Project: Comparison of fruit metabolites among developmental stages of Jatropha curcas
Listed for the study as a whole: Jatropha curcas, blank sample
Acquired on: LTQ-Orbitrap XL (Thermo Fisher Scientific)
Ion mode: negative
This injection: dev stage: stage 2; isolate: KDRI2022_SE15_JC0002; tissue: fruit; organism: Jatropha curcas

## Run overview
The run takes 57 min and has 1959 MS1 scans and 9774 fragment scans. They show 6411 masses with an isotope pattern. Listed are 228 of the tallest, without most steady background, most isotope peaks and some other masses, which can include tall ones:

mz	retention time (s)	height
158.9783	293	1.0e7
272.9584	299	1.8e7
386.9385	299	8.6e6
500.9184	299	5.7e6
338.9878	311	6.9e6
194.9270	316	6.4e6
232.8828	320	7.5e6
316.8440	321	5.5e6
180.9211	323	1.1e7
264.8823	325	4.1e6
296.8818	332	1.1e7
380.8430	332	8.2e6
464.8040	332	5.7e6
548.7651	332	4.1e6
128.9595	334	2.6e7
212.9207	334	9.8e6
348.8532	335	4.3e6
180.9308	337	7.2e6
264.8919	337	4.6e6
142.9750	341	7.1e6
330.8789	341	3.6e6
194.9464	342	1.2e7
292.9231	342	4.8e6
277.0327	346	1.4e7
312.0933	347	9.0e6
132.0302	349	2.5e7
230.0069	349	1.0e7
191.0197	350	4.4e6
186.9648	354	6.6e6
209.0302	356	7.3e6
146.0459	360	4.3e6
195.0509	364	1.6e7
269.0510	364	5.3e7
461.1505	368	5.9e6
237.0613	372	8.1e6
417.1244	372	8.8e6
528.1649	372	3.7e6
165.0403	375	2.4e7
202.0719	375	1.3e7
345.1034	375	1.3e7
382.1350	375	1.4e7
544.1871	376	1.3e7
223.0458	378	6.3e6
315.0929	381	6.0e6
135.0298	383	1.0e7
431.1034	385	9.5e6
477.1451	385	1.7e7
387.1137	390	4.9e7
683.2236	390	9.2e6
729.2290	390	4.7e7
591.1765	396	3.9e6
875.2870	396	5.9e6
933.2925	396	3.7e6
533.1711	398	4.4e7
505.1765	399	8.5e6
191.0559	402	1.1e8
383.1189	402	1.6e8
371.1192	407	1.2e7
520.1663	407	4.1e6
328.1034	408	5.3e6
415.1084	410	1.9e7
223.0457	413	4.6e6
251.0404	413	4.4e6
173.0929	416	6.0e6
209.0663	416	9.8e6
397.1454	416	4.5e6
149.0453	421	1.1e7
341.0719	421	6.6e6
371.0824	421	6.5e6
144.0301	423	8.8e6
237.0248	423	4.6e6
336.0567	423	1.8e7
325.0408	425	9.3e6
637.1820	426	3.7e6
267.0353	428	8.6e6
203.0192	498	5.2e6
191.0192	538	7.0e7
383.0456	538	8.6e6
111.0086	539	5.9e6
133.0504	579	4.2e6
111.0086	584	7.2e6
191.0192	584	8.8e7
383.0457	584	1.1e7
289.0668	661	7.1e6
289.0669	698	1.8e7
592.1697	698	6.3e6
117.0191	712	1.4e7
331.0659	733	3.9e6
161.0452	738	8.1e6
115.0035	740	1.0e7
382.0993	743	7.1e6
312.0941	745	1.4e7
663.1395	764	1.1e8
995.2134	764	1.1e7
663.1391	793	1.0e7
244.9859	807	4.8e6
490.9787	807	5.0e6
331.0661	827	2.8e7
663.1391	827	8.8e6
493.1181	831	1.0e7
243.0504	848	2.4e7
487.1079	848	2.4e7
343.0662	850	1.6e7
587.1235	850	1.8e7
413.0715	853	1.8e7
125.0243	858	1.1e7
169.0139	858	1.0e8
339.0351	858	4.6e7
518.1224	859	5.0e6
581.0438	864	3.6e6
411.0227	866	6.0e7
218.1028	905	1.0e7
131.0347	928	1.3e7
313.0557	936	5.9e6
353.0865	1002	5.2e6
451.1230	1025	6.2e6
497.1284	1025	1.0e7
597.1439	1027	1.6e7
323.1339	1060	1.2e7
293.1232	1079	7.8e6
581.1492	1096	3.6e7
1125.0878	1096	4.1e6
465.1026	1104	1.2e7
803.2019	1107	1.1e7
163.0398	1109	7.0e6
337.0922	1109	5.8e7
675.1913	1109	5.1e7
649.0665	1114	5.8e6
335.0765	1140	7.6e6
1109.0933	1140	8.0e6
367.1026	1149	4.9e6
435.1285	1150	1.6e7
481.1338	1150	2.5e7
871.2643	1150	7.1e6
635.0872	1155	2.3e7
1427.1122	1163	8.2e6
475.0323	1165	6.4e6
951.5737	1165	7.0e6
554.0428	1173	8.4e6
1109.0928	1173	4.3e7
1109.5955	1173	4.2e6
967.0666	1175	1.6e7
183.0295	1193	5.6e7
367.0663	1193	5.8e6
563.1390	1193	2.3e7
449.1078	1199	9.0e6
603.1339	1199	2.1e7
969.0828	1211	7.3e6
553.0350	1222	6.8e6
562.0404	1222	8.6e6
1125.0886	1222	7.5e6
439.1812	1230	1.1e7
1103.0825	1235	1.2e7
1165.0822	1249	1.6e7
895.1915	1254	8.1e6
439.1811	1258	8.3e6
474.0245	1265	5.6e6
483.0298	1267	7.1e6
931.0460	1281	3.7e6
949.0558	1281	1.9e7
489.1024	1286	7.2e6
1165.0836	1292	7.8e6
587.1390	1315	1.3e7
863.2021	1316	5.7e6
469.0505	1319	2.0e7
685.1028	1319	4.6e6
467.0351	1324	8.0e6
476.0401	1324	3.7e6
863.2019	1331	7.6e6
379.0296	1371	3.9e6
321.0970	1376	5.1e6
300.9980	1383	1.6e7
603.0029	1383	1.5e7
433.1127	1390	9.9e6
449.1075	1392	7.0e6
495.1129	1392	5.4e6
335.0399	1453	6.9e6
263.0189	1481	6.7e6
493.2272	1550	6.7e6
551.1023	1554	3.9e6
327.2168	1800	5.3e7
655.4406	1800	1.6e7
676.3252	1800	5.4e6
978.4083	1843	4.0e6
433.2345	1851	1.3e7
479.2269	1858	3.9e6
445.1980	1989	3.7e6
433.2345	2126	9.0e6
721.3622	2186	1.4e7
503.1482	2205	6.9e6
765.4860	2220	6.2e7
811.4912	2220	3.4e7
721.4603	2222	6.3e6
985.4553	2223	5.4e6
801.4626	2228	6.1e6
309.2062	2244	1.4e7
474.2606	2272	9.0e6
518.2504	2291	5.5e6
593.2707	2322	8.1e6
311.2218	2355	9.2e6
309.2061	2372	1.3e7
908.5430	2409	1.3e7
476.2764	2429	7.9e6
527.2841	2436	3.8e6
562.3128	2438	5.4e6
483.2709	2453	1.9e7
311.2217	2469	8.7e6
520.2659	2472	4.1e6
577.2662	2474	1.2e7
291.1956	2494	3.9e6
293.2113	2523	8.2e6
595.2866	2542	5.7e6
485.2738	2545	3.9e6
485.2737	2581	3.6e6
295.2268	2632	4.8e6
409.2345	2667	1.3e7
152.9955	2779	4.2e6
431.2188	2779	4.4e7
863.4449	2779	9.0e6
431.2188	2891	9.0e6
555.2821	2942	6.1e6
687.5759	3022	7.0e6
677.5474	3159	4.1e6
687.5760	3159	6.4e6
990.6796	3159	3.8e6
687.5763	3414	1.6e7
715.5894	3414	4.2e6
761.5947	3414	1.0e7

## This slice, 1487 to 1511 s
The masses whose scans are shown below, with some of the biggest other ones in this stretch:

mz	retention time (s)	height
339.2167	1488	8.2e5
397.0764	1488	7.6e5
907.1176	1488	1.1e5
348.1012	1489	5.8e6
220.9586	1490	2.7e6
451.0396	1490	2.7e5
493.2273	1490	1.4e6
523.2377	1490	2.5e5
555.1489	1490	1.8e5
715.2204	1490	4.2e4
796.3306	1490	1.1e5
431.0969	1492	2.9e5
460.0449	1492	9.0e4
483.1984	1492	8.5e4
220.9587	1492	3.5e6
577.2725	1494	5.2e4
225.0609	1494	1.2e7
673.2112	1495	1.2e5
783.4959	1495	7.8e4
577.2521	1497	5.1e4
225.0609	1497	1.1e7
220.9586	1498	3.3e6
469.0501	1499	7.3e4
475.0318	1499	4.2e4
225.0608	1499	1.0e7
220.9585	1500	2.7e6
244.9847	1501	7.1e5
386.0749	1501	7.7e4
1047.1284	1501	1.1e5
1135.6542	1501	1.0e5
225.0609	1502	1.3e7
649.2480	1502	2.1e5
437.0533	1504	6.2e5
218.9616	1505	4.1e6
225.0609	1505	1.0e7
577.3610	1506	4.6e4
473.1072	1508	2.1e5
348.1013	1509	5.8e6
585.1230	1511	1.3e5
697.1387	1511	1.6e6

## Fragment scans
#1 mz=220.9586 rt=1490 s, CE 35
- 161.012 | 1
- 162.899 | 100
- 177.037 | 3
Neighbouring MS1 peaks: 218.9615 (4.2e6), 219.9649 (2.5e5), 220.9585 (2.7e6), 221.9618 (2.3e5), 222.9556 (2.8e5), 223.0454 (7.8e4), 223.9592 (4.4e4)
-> Composition C8H5Cl2O3-; not identified further. The selected precursor is its M+2 isotope peak.

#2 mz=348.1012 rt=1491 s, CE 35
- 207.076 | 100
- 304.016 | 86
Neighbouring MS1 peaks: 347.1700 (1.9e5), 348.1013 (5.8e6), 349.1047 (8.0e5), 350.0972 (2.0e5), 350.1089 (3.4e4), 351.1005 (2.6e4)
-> Tentatively Ampicillin, CC1(C)SC2C(NC(=O)C(N)c3ccccc3)C(=O)N2C1C(=O)O or a related isomer (C16H19N3O4S, [M-H]-). A better scan would help confirm this. (p = 0.56).
Annotated peaks: 207.076 C10H11N2O3-

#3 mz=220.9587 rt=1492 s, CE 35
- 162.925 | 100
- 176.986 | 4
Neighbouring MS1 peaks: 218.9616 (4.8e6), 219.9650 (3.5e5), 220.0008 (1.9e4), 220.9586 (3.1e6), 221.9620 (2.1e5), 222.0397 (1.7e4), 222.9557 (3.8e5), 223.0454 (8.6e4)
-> Tentative composition C8H5Cl2O3-. The selected precursor is its M+2 isotope peak.

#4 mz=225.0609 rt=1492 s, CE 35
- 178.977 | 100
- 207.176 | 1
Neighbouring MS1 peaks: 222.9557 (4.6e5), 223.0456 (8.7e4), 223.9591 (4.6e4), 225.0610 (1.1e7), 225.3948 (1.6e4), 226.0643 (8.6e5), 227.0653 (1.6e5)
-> Tentative composition C7H13O8-. A better scan would help confirm this. Some main peaks are unassigned, so the spectrum may be mixed.

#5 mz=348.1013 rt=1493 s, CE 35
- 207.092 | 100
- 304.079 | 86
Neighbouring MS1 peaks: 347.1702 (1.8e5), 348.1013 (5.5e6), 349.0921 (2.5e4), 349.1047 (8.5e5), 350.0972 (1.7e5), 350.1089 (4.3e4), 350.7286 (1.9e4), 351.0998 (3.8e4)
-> Tentatively Ampicillin, CC1(C)SC2C(NC(=O)C(N)c3ccccc3)C(=O)N2C1C(=O)O or a related isomer (C16H19N3O4S, [M-H]-). A better scan would help confirm this. (p = 0.56).
Annotated peaks: 207.092 C14H11N2-

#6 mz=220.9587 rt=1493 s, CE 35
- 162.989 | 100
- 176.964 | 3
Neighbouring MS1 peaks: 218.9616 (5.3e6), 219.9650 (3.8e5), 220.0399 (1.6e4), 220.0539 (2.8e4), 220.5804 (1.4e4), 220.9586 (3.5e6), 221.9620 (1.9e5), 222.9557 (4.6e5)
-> Tentative composition C8H5Cl2O3-. The selected precursor is its M+2 isotope peak.

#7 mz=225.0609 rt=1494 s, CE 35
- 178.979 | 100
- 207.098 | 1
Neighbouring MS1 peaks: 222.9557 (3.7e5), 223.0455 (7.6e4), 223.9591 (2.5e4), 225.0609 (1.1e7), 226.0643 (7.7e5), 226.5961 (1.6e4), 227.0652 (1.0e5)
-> Tentative composition C7H13O8-. A better scan would help confirm this. Some main peaks are unassigned, so the spectrum may be mixed.

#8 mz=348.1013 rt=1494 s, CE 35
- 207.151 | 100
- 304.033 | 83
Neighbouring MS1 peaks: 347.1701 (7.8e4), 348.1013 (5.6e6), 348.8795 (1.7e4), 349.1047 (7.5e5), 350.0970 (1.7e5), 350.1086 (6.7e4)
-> Tentative composition C16H18N3O4S-. A better scan would help confirm this. Some main peaks are unassigned, so the spectrum may be mixed.

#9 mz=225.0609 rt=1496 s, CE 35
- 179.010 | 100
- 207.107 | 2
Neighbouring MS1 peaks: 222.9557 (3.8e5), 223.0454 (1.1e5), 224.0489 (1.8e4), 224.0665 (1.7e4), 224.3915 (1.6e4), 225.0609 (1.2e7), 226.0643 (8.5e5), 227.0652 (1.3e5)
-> Tentative composition C7H13O8-. A better scan would help confirm this. Some main peaks are unassigned, so the spectrum may be mixed.

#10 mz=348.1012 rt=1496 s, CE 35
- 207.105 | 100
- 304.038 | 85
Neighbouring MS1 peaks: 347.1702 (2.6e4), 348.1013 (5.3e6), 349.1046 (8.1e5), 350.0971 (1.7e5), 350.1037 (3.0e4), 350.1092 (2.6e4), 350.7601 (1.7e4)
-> Tentatively Ampicillin, CC1(C)SC2C(NC(=O)C(N)c3ccccc3)C(=O)N2C1C(=O)O or a related isomer (C16H19N3O4S, [M-H]-). A better scan would help confirm this. (p = 0.56).
Annotated peaks: 304.038 C13H10N3O4S-

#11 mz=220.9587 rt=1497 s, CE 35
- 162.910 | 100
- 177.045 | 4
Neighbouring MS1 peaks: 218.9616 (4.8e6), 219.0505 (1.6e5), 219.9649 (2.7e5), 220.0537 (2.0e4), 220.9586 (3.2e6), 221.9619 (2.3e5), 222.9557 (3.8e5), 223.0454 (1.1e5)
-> Tentative composition C8H5Cl2O3-. The selected precursor is its M+2 isotope peak.

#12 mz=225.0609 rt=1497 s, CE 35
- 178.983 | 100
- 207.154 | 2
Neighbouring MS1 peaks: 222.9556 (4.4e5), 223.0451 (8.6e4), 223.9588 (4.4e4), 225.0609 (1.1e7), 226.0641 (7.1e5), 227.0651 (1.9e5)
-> Tentative composition C7H13O8-. A better scan would help confirm this. Some main peaks are unassigned, so the spectrum may be mixed.

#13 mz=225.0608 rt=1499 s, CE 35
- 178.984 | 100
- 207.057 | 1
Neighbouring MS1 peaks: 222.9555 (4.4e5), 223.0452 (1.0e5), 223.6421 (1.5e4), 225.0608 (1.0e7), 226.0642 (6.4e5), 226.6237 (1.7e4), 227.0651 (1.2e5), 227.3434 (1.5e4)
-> Tentative composition C7H13O8-. A better scan would help confirm this. Some main peaks are unassigned, so the spectrum may be mixed.

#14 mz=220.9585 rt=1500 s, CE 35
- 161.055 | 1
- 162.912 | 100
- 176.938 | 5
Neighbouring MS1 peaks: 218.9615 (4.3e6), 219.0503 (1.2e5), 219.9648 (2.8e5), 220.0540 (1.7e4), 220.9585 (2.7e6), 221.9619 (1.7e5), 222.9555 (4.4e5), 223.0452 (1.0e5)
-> Tentative composition C8H5Cl2O3-. The selected precursor is its M+2 isotope peak.

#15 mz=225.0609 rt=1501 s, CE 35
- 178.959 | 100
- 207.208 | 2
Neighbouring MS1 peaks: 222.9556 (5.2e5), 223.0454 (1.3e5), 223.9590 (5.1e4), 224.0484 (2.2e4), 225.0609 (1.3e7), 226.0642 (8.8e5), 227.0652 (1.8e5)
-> Tentative composition C7H13O8-. A better scan would help confirm this. Some main peaks are unassigned, so the spectrum may be mixed.

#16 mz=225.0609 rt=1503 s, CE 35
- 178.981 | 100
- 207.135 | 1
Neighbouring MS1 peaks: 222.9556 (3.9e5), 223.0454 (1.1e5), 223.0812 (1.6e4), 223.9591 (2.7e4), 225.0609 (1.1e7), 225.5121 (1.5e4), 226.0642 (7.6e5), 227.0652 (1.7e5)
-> Tentative composition C7H13O8-. A better scan would help confirm this. Some main peaks are unassigned, so the spectrum may be mixed.

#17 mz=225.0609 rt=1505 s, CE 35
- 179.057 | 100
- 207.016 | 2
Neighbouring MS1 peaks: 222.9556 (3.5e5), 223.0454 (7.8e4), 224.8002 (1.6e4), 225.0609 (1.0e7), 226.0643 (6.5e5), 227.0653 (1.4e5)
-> Tentative composition C7H13O8-. A better scan would help confirm this. (p = 0.88).
Annotated peaks: 179.057 C6H11O6-

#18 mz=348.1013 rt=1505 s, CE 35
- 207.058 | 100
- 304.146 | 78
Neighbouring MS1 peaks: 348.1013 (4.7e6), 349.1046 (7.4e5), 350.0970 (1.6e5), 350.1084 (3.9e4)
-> Tentatively Ampicillin, CC1(C)SC2C(NC(=O)C(N)c3ccccc3)C(=O)N2C1C(=O)O or a related isomer (C16H19N3O4S, [M-H]-). A better scan would help confirm this. (p = 0.56)

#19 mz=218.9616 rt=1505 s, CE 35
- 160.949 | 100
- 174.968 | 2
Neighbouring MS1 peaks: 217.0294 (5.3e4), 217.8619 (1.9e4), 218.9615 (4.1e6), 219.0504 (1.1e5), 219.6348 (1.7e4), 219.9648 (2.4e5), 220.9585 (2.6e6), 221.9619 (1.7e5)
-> Composition C8H5Cl2O3-; not identified further. Some main peaks are unassigned, so the spectrum may be mixed.

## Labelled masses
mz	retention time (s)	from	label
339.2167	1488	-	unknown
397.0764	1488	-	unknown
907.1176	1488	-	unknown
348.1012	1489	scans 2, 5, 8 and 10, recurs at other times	tentatively Ampicillin or an isomer, C16H19N3O4S [M-H]- (perhaps background, or a peak's tail)
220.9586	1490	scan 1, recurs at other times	perhaps an isotope peak of C8H5Cl2O3- (perhaps background, or a peak's tail)
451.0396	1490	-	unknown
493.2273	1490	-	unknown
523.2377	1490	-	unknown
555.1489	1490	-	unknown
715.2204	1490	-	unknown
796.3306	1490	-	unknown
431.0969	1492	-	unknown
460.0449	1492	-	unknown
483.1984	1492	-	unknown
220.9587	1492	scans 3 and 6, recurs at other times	perhaps an isotope peak of C8H5Cl2O3- (perhaps background, or a peak's tail)
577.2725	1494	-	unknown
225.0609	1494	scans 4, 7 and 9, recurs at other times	tentatively C7H13O8- (the spectrum may be mixed) (perhaps background, or a peak's tail)
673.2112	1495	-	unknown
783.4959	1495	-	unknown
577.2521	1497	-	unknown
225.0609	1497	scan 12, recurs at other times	tentatively C7H13O8- (the spectrum may be mixed) (perhaps background, or a peak's tail)
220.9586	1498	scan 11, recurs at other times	perhaps an isotope peak of C8H5Cl2O3- (perhaps background, or a peak's tail)
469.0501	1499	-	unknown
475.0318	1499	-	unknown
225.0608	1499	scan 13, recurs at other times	tentatively C7H13O8- (the spectrum may be mixed) (perhaps background, or a peak's tail)
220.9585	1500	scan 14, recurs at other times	perhaps an isotope peak of C8H5Cl2O3- (perhaps background, or a peak's tail)
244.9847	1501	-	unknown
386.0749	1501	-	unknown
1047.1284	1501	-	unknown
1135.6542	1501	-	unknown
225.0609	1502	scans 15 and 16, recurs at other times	tentatively C7H13O8- (the spectrum may be mixed) (perhaps background, or a peak's tail)
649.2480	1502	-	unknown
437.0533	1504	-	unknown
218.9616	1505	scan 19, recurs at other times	probably C8H5Cl2O3- (the spectrum may be mixed) (perhaps background, or a peak's tail)
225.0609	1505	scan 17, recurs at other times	tentatively C7H13O8- (perhaps background, or a peak's tail)
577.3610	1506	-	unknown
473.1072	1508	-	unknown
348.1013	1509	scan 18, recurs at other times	tentatively Ampicillin or an isomer, C16H19N3O4S [M-H]- (perhaps background, or a peak's tail)
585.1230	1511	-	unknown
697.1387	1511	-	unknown